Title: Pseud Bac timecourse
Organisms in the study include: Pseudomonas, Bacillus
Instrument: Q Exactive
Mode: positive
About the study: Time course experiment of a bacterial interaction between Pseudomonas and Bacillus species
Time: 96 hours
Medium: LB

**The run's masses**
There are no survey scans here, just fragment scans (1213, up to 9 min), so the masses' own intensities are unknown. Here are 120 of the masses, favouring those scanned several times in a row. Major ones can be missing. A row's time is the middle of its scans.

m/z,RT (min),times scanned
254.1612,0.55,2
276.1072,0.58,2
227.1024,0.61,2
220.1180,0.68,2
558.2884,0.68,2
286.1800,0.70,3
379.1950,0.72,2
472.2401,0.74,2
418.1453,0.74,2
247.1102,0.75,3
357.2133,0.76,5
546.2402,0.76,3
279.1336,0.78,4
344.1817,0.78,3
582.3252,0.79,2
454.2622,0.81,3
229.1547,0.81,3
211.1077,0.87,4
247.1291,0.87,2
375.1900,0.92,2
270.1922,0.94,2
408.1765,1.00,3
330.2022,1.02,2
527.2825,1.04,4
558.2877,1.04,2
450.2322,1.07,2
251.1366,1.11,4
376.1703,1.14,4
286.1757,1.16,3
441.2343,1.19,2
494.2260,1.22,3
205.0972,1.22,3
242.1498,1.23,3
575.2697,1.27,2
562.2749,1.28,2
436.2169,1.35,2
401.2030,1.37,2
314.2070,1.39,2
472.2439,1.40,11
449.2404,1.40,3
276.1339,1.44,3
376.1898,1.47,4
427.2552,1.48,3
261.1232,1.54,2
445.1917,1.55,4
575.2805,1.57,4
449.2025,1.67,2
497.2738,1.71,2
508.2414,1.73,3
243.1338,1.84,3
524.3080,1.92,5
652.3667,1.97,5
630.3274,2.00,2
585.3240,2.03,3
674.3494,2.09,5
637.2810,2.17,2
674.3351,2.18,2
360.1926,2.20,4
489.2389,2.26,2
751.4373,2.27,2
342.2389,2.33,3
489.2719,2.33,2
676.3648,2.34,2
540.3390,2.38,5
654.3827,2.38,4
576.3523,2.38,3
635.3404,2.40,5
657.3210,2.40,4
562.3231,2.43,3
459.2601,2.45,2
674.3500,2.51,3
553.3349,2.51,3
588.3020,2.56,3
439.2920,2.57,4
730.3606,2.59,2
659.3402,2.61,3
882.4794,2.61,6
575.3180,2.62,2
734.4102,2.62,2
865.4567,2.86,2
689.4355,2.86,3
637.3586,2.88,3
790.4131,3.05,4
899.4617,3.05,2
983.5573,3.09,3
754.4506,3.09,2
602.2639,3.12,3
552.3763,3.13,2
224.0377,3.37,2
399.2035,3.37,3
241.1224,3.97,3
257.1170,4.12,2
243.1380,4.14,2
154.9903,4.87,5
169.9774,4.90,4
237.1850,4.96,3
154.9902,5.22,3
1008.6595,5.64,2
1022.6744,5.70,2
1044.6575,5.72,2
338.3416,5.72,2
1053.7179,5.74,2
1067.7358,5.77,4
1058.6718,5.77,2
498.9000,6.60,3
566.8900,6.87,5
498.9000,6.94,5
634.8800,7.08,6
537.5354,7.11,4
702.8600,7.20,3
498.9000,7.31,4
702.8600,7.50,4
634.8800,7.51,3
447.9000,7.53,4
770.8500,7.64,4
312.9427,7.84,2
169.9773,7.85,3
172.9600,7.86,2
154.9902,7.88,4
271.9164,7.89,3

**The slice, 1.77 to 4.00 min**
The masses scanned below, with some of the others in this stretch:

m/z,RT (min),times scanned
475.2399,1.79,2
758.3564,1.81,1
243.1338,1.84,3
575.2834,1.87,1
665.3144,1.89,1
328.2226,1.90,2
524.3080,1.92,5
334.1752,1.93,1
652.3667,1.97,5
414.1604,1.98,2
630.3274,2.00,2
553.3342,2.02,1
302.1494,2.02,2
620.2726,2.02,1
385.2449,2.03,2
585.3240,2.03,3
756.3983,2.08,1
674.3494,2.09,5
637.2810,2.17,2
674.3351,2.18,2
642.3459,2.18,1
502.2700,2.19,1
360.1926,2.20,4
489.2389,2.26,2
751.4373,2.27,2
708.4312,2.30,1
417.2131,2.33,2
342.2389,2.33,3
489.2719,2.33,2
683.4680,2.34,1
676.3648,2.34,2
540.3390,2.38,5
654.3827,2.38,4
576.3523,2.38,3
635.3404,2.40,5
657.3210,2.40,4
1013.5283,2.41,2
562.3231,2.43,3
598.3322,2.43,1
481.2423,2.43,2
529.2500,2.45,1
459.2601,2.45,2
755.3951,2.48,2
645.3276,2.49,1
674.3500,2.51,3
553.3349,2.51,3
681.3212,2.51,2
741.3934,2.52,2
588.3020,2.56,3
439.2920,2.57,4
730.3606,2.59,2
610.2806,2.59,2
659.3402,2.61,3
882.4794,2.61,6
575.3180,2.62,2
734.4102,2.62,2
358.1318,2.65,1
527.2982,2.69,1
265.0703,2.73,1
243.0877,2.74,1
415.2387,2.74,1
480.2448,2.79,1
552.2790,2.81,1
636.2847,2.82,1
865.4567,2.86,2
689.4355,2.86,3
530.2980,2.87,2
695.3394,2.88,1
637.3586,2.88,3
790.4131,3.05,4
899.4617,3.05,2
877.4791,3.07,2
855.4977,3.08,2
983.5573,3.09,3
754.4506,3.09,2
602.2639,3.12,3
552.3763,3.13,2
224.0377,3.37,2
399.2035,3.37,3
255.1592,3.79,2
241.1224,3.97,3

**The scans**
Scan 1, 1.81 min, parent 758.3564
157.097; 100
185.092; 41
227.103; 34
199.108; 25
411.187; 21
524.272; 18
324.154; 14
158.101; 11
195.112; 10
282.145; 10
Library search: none. No formula scored well. Fragments with one fitting formula: 157.097 C7H13N2O2+.

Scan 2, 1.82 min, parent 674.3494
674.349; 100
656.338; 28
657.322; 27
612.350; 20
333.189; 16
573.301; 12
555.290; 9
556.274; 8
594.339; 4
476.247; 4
Tentative composition C30H49N7NaO9+.
Fragment ions: 555.290 C26H40N6NaO6+; 612.350 C29H47N7NaO6+ loss of CH2O3; 656.338 C30H47N7NaO8+ loss of H2O; 657.322 C30H46N6NaO9+ loss of NH3; 674.349 C30H49N7NaO9+ precursor

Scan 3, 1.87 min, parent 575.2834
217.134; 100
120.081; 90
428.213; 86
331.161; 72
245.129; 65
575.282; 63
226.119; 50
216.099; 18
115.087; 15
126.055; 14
Likely NC(=O)CCC(NC(=O)C1CCCN1C(=O)C1CCCN1C(=O)C(N)Cc1ccccc1)C(=O)NC(CO)C(=O)O or a close isomer (C27H38N6O8, [M+H]+).
Fragment ions: 115.087 C5H11N2O+; 120.081 C8H10N+; 126.055 C6H8NO2+; 217.134 C13H17N2O+; 226.119 C10H16N3O3+; 245.129 C14H17N2O2+; 331.161 C13H23N4O6+; 428.213 C18H30N5O7+; 575.282 C27H39N6O8+ precursor

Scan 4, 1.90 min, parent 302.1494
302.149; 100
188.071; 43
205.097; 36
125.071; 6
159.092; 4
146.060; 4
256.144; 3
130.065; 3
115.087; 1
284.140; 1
Tentatively prolyltryptophan, O=C(O)C(Cc1c[nH]c2ccccc12)NC(=O)C1CCCN1 or a related isomer (C16H19N3O3, [M+H]+).
Fragment ions: 125.071 C6H9N2O+; 130.065 C9H8N+; 146.060 C9H8NO+; 159.092 C10H11N2+; 188.071 C11H10NO2+; 205.097 C11H13N2O2+ loss of C5H7NO; 256.144 C15H18N3O+ loss of CH2O2; 302.149 C16H20N3O3+ precursor

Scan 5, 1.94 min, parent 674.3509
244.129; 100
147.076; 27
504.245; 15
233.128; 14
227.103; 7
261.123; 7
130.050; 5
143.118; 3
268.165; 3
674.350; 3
C30H49N7NaO9+; most likely C30H49N7O9 as [M+Na]+. No structure assigned. Another ion of the same compound would help confirm this.
Fragment ions: 130.050 C5H8NO3+; 147.076 C5H11N2O3+; 233.128 C13H17N2O2+; 261.123 C14H17N2O3+; 674.350 C30H49N7NaO9+ precursor

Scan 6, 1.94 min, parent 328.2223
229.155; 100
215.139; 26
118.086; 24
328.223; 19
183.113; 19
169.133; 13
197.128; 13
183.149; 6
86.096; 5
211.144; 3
C16H30N3O4+; most likely C16H29N3O4 as [M+H]+. No structure assigned.
Possible structures for C16H29N3O4 [M+H]+ (probability): CCC(C)C(NC(=O)C1CCCN1C(=O)C(N)C(C)C)C(=O)O: 29%; Diprotin B, CC(C)CC(NC(=O)C1CCCN1C(=O)C(N)C(C)C)C(=O)O: 26%; Ile-Pro-Val, CCC(C)C(N)C(=O)N1CCCC1C(=O)NC(C(=O)O)C(C)C: 5%; other: 40%
Fragment ions: 86.096 C5H12N+; 118.086 C5H12NO2+; 169.133 C9H17N2O+; 183.113 C9H15N2O2+; 183.149 C10H19N2O+; 197.128 C10H17N2O2+; 215.139 C10H19N2O3+; 229.155 C11H21N2O3+ loss of C5H9NO; 328.223 C16H30N3O4+ precursor

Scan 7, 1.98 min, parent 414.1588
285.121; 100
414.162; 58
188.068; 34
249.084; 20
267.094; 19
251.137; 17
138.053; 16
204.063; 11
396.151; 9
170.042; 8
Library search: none. No formula scored well.

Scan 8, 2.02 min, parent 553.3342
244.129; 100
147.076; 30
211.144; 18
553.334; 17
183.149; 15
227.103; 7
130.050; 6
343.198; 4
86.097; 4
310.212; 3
Tentatively CC(C)CC(N)C(=O)N1CCCC1C(=O)NC(C(=O)N1CCCC1C(=O)NC(CCC(N)=O)C(=O)O)C(C)C or a related isomer (C26H44N6O7, [M+H]+).
Fragment ions: 130.050 C5H8NO3+; 147.076 C5H11N2O3+; 183.149 C10H19N2O+; 211.144 C11H19N2O2+; 227.103 C10H15N2O4+; 244.129 C10H18N3O4+; 553.334 C26H45N6O7+ precursor

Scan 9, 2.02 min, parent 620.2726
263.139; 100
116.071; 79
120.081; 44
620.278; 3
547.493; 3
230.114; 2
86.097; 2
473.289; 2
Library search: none. No formula scored well. Fragments with one fitting formula: 120.081 C8H10N+, 116.071 C5H10NO2+. Commonly read as 120.081 (phenylalanine immonium), though other structures fit.

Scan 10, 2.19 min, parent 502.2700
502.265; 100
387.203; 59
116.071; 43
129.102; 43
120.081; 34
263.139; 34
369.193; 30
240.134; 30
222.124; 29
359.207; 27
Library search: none. No formula scored well. Fragments with one fitting formula: 129.102 C6H13N2O+, 120.081 C8H10N+, 116.071 C5H10NO2+. Commonly read as 120.081 (phenylalanine immonium), though other structures fit.

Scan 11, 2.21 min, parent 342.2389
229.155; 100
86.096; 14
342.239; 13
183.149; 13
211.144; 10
[M+H]+ of diprotin A (C17H31N3O4); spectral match. CCC(C)C(N)C(=O)N1CCCC1C(=O)NC(C(=O)O)C(C)CC A positional isomer or stereoisomer could give the same spectrum.
Fragment ions: 86.096 C5H12N+; 183.149 C10H19N2O+; 211.144 C11H19N2O2+; 229.155 C11H21N2O3+; 342.239 C17H32N3O4+ precursor

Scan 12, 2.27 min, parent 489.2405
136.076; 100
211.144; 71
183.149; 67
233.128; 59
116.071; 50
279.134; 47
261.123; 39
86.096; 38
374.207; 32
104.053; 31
C21H37N4O7S+; most likely C21H36N4O7S as [M+H]+. No structure assigned. This scan alone may not settle the call.
Fragment ions: 86.096 C5H12N+; 104.053 C4H10NS+; 116.071 C5H10NO2+; 136.076 C8H10NO+; 183.149 C10H19N2O+; 211.144 C11H19N2O2+; 233.128 C13H17N2O2+; 261.123 C14H17N2O3+; 279.134 C14H19N2O4+; 374.207 C20H28N3O4+

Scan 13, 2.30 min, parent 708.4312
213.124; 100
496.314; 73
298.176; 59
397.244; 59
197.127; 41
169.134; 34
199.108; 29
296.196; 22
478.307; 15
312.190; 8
Likely CC(C)C(NC(=O)C(NC(=O)C1CCCN1C(=O)C(N)C(C)O)C(C)C)C(=O)NC(C(=O)N1CCCC1C(=O)N1CCCC1C(=O)O)C(C)C or a close isomer (C34H57N7O9, [M+H]+).
Fragment ions: 169.134 C9H17N2O+; 197.127 C8H15N5O+•; 199.108 C9H15N2O3+; 213.124 C10H17N2O3+; 296.196 C15H26N3O3+; 298.176 C14H24N3O4+; 496.314 C24H42N5O6+

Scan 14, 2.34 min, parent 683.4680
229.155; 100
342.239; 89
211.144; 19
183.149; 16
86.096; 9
Comes out with scan 11, and the two masses fit one molecule, C17H31N3O4, as [M+H]+ there and [2M+H]+ here. So this ion is probably C34H63N6O8+.
Fragment ions: 86.096 C5H12N+; 183.149 C10H19N2O+; 211.144 C11H19N2O2+; 229.155 C11H21N2O3+; 342.239 C17H32N3O4+

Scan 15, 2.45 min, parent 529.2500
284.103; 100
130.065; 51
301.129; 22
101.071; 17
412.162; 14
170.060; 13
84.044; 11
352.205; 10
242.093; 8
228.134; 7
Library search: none. Ranked ion formulas (unconfirmed): C23H37N4O10+ 0.14. Fragments with one fitting formula: 130.065 C9H8N+, 101.071 C4H9N2O+, 84.044 C4H6NO+. Commonly read as 130.065 (indole methylene), though other structures fit.

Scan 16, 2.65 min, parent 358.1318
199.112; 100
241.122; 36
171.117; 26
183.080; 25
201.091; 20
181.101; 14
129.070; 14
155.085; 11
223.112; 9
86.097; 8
Tentative composition C16H24NO6S+.
Fragment ions: 129.070 C10H9+; 155.085 C12H11+; 171.117 C13H15+; 181.101 C14H13+; 183.080 C13H11O+; 199.112 C14H15O+; 201.091 C13H13O2+

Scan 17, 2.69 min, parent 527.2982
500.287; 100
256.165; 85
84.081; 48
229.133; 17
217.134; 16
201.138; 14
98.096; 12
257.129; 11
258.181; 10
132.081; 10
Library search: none. No formula scored well. Mass differences fit HCN to 500.287. Fragments with one fitting formula: 132.081 C9H10N+, 98.096 C6H12N+, 84.081 C5H10N+. Commonly read as 84.081 (lysine or pipecolate immonium), though other structures fit.

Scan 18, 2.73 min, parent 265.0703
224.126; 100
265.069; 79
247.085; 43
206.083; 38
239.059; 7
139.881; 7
Ion formula C12H10N4NaO2+; adduct and structure open. Another ion of the same compound would help confirm this.

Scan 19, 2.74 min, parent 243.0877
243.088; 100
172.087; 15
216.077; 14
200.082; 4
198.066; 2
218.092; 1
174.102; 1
C12H10N4O2, seen as [M+H]+; assigned to lumichrome, Cc1cc2nc3[nH]c(=O)[nH]c(=O)c3nc2cc1C. Class: Pteridines and derivatives.
Possible structures for C12H10N4O2 [M+H]+ (probability): lumichrome, Cc1cc2nc3[nH]c(=O)[nH]c(=O)c3nc2cc1C: 95%; other: 5%
Fragment ions: 172.087 C10H10N3+ loss of C2HNO2; 198.066 C11H8N3O+ loss of CH3NO; 200.082 C11H10N3O+ loss of HNCO; 216.077 C11H10N3O2+ loss of HCN; 243.088 C12H11N4O2+ precursor

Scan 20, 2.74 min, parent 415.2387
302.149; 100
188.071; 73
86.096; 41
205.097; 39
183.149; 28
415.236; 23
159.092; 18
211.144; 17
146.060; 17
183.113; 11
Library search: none. No formula scored well. Fragments with one fitting formula: 159.092 C10H11N2+, 86.096 C5H12N+. Commonly read as 159.092 (tryptophan immonium), 86.096 (leucine or isoleucine immonium), though other structures fit.

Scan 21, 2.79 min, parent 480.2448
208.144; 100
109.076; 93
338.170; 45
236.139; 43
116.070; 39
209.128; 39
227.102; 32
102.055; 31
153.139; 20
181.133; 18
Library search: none. No formula scored well. Fragments with one fitting formula: 153.139 C9H17N2+, 116.070 C5H10NO2+, 109.076 C6H9N2+, 102.055 C4H8NO2+.

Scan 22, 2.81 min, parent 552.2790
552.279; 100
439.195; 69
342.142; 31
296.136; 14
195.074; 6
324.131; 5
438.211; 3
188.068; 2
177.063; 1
Tentatively CC(C)CC(NC(=O)C1CCCN1C(=O)C(Cc1ccccc1)NC(=O)C1CCCN1C(=O)CN)C(=O)O or a related isomer (C27H39N5O6, [M+Na]+).
Fragment ions: 195.074 C7H12N2NaO3+; 438.211 C21H29N5NaO4+; 439.195 C21H28N4NaO5+; 552.279 C27H39N5NaO6+ precursor

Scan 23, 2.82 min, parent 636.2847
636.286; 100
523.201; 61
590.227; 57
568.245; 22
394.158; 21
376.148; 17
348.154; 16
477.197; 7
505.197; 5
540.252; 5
C27H43N5NaO11+; most likely C27H43N5O11 as [M+Na]+. No structure assigned. Another ion of the same compound would help confirm this.
Fragment ions: 523.201 C21H32N4NaO10+; 540.252 C23H39N3NaO10+ loss of C4H4N2O; 636.286 C27H43N5NaO11+ precursor

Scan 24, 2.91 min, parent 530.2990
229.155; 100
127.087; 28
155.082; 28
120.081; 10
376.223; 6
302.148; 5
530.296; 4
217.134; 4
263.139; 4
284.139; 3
Comes out with scan 22, and together they fit one molecule, C27H39N5O6, as [M+Na]+ there and [M+H]+ here. So this ion is probably C27H40N5O6+.
Possible structures for C27H39N5O6 [M+H]+ (probability): CCC(C)C(NC(=O)C1CCCN1C(=O)C(Cc1ccccc1)NC(=O)C1CCCN1C(=O)CN)C(=O)O: 49%; CC(C)CC(NC(=O)C1CCCN1C(=O)C(Cc1ccccc1)NC(=O)C1CCCN1C(=O)CN)C(=O)O: 21%; other: 30%
Fragment ions: 120.081 C8H10N+; 127.087 C6H11N2O+; 155.082 C7H11N2O2+; 229.155 C11H21N2O3+; 376.223 C20H30N3O4+; 530.296 C27H40N5O6+ precursor

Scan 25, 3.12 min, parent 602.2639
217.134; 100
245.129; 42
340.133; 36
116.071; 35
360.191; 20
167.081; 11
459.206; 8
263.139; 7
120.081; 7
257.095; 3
C29H40N5O7S+; most likely C29H39N5O7S as [M+H]+. No structure assigned.
Possible structures for C29H39N5O7S [M+H]+ (probability): CSCCC(NC(=O)C1CCC(=O)N1)C(=O)N1CCCC1C(=O)NC(Cc1ccccc1)C(=O)N1CCCC1C(=O)O (in silico): 22%; other: 78%
Fragment ions: 116.071 C5H10NO2+; 120.081 C8H10N+; 167.081 C8H11N2O2+; 217.134 C13H17N2O+; 245.129 C14H17N2O2+; 263.139 C14H19N2O3+; 340.133 C15H22N3O4S+; 459.206 C23H31N4O4S+

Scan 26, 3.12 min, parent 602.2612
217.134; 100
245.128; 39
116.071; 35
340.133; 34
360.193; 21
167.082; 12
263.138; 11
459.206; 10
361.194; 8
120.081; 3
C29H40N5O7S+; most likely C29H39N5O7S as [M+H]+. No structure assigned.
Possible structures for C29H39N5O7S [M+H]+ (probability): CSCCC(NC(=O)C1CCC(=O)N1)C(=O)N1CCCC1C(=O)NC(Cc1ccccc1)C(=O)N1CCCC1C(=O)O (in silico): 22%; other: 78%
Fragment ions: 116.071 C5H10NO2+; 167.082 C8H11N2O2+; 217.134 C13H17N2O+; 245.128 C14H17N2O2+; 263.138 C14H19N2O3+; 340.133 C15H22N3O4S+; 459.206 C23H31N4O4S+

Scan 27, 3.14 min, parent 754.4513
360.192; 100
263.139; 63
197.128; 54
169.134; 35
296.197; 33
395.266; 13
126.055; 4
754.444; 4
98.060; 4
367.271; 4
Ion formula C39H60N7O8+; adduct and structure open. Class: Polypeptides.
Fragment ions: 126.055 C6H8NO2+; 169.134 C9H17N2O+; 197.128 C10H17N2O2+; 263.139 C14H19N2O3+; 296.197 C15H26N3O3+; 395.266 C20H35N4O4+; 754.444 C39H60N7O8+ precursor

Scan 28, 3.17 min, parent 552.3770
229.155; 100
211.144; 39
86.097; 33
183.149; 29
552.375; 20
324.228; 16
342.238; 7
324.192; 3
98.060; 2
C28H50N5O6+; most likely C28H49N5O6 as [M+H]+. No structure assigned.
Possible structures for C28H49N5O6 [M+H]+ (probability): CC(C)CC(N)C(=O)N1CCCC1C(=O)NC(CC(C)C)C(=O)N1CCCC1C(=O)NC(CC(C)C)C(=O)O: 33%; CCC(C)C(N)C(=O)N1CCCC1C(=O)NC(C(=O)N1CCCC1C(=O)NC(C(=O)O)C(C)CC)C(C)CC (in silico): 10%; other: 57%
Fragment ions: 86.097 C5H12N+; 183.149 C10H19N2O+; 211.144 C11H19N2O2+; 229.155 C11H21N2O3+; 324.228 C17H30N3O3+; 342.238 C17H32N3O4+; 552.375 C28H50N5O6+ precursor

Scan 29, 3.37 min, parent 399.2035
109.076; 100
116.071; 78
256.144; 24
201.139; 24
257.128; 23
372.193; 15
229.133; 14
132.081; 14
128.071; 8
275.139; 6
C21H27N4O4+; most likely C21H26N4O4 as [M+H]+. No structure assigned.
Possible structures for C21H26N4O4 [M+H]+ (probability): N#CCN1CCCC1C(=O)NC(Cc1ccccc1)C(=O)N1CCCC1C(=O)O (in silico): 17%; other: 83%
Fragment ions: 109.076 C6H9N2+; 116.071 C5H10NO2+; 128.071 C6H10NO2+; 132.081 C9H10N+; 201.139 C13H17N2+; 229.133 C14H17N2O+; 256.144 C15H18N3O+; 257.128 C15H17N2O2+; 275.139 C15H19N2O3+; 372.193 C20H26N3O4+ loss of HCN

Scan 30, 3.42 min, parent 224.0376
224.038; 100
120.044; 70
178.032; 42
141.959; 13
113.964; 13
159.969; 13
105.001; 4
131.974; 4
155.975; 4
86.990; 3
C10H9NO3S, seen as [M+H]+; assigned to Dihydroaeruginoic acid, O=C(O)C1CSC(c2ccccc2O)=N1. Class: Carboxylic acids and derivatives.
Possible structures for C10H9NO3S [M+H]+ (probability): Dihydroaeruginoic acid, O=C(O)C1CSC(c2ccccc2O)=N1: 93%; other: 7%
Fragment ions: 86.990 C3H3OS+; 105.001 C3H5O2S+; 113.964 C3NO2S+; 120.044 C7H6NO+; 131.974 C3H2NO3S+ loss of C7H8; 141.959 C4NO3S+ loss of C6H10; 178.032 C9H8NOS+ loss of CH2O2; 224.038 C10H10NO3S+ precursor

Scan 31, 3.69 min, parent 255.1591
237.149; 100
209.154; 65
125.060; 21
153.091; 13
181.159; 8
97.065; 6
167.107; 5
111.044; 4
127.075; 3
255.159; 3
C14H23O4+; most likely C14H22O4 as [M+H]+. No structure assigned.
Fragment ions: 97.065 C6H9O+; 111.044 C6H7O2+; 125.060 C7H9O2+; 153.091 C9H13O2+; 167.107 C10H15O2+ loss of C4H8O2; 181.159 C12H21O+ loss of C2H2O3; 209.154 C13H21O2+ loss of CH2O2; 237.149 C14H21O3+ loss of H2O; 255.159 C14H23O4+ precursor

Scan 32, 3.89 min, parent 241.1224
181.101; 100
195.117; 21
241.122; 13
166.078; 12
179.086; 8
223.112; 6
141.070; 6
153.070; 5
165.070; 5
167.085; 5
Ion formula C16H17O2+; adduct and structure open.
Fragment ions: 141.070 C11H9+; 153.070 C12H9+ loss of C4H8O2; 165.070 C13H9+ loss of C3H8O2; 166.078 C13H10+•; 167.085 C13H11+ loss of C3H6O2; 179.086 C14H11+ loss of C2H6O2; 181.101 C14H13+ loss of C2H4O2; 195.117 C15H15+ loss of CH2O2; 223.112 C16H15O+ loss of H2O; 241.122 C16H17O2+ precursor

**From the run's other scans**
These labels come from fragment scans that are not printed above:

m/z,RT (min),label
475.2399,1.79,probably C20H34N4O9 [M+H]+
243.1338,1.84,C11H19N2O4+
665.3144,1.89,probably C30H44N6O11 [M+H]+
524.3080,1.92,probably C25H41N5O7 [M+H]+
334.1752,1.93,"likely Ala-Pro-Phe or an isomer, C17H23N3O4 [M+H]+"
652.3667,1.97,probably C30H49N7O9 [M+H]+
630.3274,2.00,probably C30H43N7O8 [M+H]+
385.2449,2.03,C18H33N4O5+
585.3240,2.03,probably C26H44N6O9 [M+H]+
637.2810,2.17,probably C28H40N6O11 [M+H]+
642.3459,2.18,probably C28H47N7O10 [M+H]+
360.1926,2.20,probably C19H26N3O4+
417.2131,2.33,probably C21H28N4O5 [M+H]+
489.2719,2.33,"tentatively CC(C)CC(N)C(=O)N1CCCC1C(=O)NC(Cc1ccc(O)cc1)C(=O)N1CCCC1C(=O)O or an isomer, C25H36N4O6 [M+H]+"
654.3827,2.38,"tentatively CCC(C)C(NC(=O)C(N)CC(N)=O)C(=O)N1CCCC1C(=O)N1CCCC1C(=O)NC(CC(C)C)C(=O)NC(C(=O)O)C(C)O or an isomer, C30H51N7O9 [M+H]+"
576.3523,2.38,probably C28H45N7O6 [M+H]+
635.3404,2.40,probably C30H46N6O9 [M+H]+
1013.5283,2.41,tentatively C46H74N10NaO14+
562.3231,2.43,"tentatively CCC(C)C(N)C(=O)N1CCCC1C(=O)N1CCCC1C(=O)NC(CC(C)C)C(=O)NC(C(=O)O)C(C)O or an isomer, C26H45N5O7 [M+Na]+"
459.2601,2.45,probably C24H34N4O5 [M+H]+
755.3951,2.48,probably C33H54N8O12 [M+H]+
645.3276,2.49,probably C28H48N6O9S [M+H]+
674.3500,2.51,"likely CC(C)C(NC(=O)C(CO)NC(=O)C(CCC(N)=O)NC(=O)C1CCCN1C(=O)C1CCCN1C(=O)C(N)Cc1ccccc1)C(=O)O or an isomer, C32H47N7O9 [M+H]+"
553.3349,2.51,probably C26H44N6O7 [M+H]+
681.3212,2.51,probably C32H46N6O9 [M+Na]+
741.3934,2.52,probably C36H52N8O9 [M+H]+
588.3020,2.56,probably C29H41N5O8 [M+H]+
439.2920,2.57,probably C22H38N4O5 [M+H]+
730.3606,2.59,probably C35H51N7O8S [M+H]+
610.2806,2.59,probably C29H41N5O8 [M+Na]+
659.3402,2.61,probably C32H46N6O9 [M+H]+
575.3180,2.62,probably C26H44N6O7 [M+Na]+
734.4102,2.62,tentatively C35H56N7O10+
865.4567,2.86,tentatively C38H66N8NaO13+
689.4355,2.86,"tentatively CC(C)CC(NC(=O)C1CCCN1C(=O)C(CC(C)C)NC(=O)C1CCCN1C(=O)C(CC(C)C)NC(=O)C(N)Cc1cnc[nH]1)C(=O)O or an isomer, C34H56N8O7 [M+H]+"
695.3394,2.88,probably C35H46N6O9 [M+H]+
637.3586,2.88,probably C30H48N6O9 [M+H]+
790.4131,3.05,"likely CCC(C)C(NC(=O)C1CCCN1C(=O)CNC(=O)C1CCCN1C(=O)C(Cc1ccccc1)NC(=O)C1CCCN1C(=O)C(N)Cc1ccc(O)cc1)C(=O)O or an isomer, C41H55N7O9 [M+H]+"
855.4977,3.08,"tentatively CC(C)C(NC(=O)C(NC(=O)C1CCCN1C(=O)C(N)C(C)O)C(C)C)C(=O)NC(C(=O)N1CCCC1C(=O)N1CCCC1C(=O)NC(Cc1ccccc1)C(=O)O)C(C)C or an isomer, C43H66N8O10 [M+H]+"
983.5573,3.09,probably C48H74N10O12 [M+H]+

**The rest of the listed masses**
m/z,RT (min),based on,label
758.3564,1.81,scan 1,unassigned
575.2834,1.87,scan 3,"likely NC(=O)CCC(NC(=O)C1CCCN1C(=O)C1CCCN1C(=O)C(N)Cc1ccccc1)C(=O)NC(CO)C(=O)O or an isomer, C27H38N6O8 [M+H]+"
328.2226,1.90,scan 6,probably C16H29N3O4 [M+H]+
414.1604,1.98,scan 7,unassigned
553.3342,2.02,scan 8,"tentatively CC(C)CC(N)C(=O)N1CCCC1C(=O)NC(C(=O)N1CCCC1C(=O)NC(CCC(N)=O)C(=O)O)C(C)C or an isomer, C26H44N6O7 [M+H]+"
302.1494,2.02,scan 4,"tentatively prolyltryptophan or an isomer, C16H19N3O3 [M+H]+"
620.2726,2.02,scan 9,unassigned
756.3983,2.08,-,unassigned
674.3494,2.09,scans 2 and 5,probably C30H49N7O9 [M+Na]+
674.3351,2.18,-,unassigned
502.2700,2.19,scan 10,unassigned
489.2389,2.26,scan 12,probably C21H36N4O7S [M+H]+
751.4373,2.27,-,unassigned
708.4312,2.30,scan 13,"likely CC(C)C(NC(=O)C(NC(=O)C1CCCN1C(=O)C(N)C(C)O)C(C)C)C(=O)NC(C(=O)N1CCCC1C(=O)N1CCCC1C(=O)O)C(C)C or an isomer, C34H57N7O9 [M+H]+"
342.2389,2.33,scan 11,"putatively diprotin A or an isomer, C17H31N3O4 [M+H]+"
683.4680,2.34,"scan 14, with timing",probably [2M+H]+ of the molecule that gives 342.2389 (putatively diprotin A or an isomer)
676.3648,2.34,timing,probably [M+Na]+ of the molecule that gives 654.3827 (C30H51N7O9)
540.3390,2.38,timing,probably [M+H]+ of the molecule that gives 562.3231 (C26H45N5O7)
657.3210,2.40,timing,probably [M+Na]+ of the molecule that gives 635.3404 (C30H46N6O9)
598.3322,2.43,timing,probably [M+Na]+ of the molecule that gives 576.3523 (C28H45N7O6)
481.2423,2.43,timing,probably [M+Na]+ of the molecule that gives 459.2601 (C24H34N4O5)
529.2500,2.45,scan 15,unassigned
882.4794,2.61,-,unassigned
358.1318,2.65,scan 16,tentatively C16H24NO6S+
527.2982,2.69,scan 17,unassigned
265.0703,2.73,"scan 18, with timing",probably [M+Na]+ of the molecule that gives 243.0877 (lumichrome)
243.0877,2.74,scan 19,"lumichrome, C12H10N4O2 [M+H]+"
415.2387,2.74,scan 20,unassigned
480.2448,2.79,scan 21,unassigned
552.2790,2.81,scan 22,"tentatively CC(C)CC(NC(=O)C1CCCN1C(=O)C(Cc1ccccc1)NC(=O)C1CCCN1C(=O)CN)C(=O)O or an isomer, C27H39N5O6 [M+Na]+"
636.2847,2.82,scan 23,probably C27H43N5O11 [M+Na]+
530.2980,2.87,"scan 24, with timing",probably [M+H]+ of the molecule that gives 552.2790 (C27H39N5O6)
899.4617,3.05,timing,probably [M+2Na-H]+ of the molecule that gives 855.4977 (C43H66N8O10)
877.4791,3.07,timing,probably [M+Na]+ of the molecule that gives 855.4977 (C43H66N8O10)
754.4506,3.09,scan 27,C39H60N7O8+
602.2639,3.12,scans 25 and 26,probably C29H39N5O7S [M+H]+
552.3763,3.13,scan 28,probably C28H49N5O6 [M+H]+
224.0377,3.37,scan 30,"Dihydroaeruginoic acid, C10H9NO3S [M+H]+"
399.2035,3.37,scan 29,probably C21H26N4O4 [M+H]+
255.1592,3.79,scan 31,probably C14H22O4 [M+H]+
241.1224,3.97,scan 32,C16H17O2+

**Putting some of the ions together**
- At 2.33 min, 2 masses probably come from one molecule, putatively diprotin A or an isomer (C17H31N3O4): 342.2389 [M+H]+ and 683.4680 [2M+H]+.
- At 2.38 min, 2 masses probably come from one molecule, tentatively CCC(C)C(NC(=O)C(N)CC(N)=O)C(=O)N1CCCC1C(=O)N1CCCC1C(=O)NC(CC(C)C)C(=O)NC(C(=O)O)C(C)O or an isomer (C30H51N7O9): 654.3827 [M+H]+ and 676.3648 [M+Na]+.
- At 2.38 min, 2 masses probably come from one molecule, C28H45N7O6: 576.3523 [M+H]+ and 598.3322 [M+Na]+.
- At 2.40 min, 2 masses probably come from one molecule, C30H46N6O9: 635.3404 [M+H]+ and 657.3210 [M+Na]+.
- At 2.43 min, 2 masses probably come from one molecule, tentatively CCC(C)C(N)C(=O)N1CCCC1C(=O)N1CCCC1C(=O)NC(CC(C)C)C(=O)NC(C(=O)O)C(C)O or an isomer (C26H45N5O7): 562.3231 [M+Na]+ and 540.3390 [M+H]+.
- At 2.45 min, 2 masses probably come from one molecule, C24H34N4O5: 459.2601 [M+H]+ and 481.2423 [M+Na]+.
- At 2.74 min, 2 masses probably come from one molecule, lumichrome (C12H10N4O2): 243.0877 [M+H]+ and 265.0703 [M+Na]+.
- At 2.81 min, 2 masses probably come from one molecule, tentatively CC(C)CC(NC(=O)C1CCCN1C(=O)C(Cc1ccccc1)NC(=O)C1CCCN1C(=O)CN)C(=O)O or an isomer (C27H39N5O6): 552.2790 [M+Na]+ and 530.2980 [M+H]+.
- At 3.08 min, 3 masses probably come from one molecule, tentatively CC(C)C(NC(=O)C(NC(=O)C1CCCN1C(=O)C(N)C(C)O)C(C)C)C(=O)NC(C(=O)N1CCCC1C(=O)N1CCCC1C(=O)NC(Cc1ccccc1)C(=O)O)C(C)C or an isomer (C43H66N8O10): 855.4977 [M+H]+, 877.4791 [M+Na]+ and 899.4617 [M+2Na-H]+.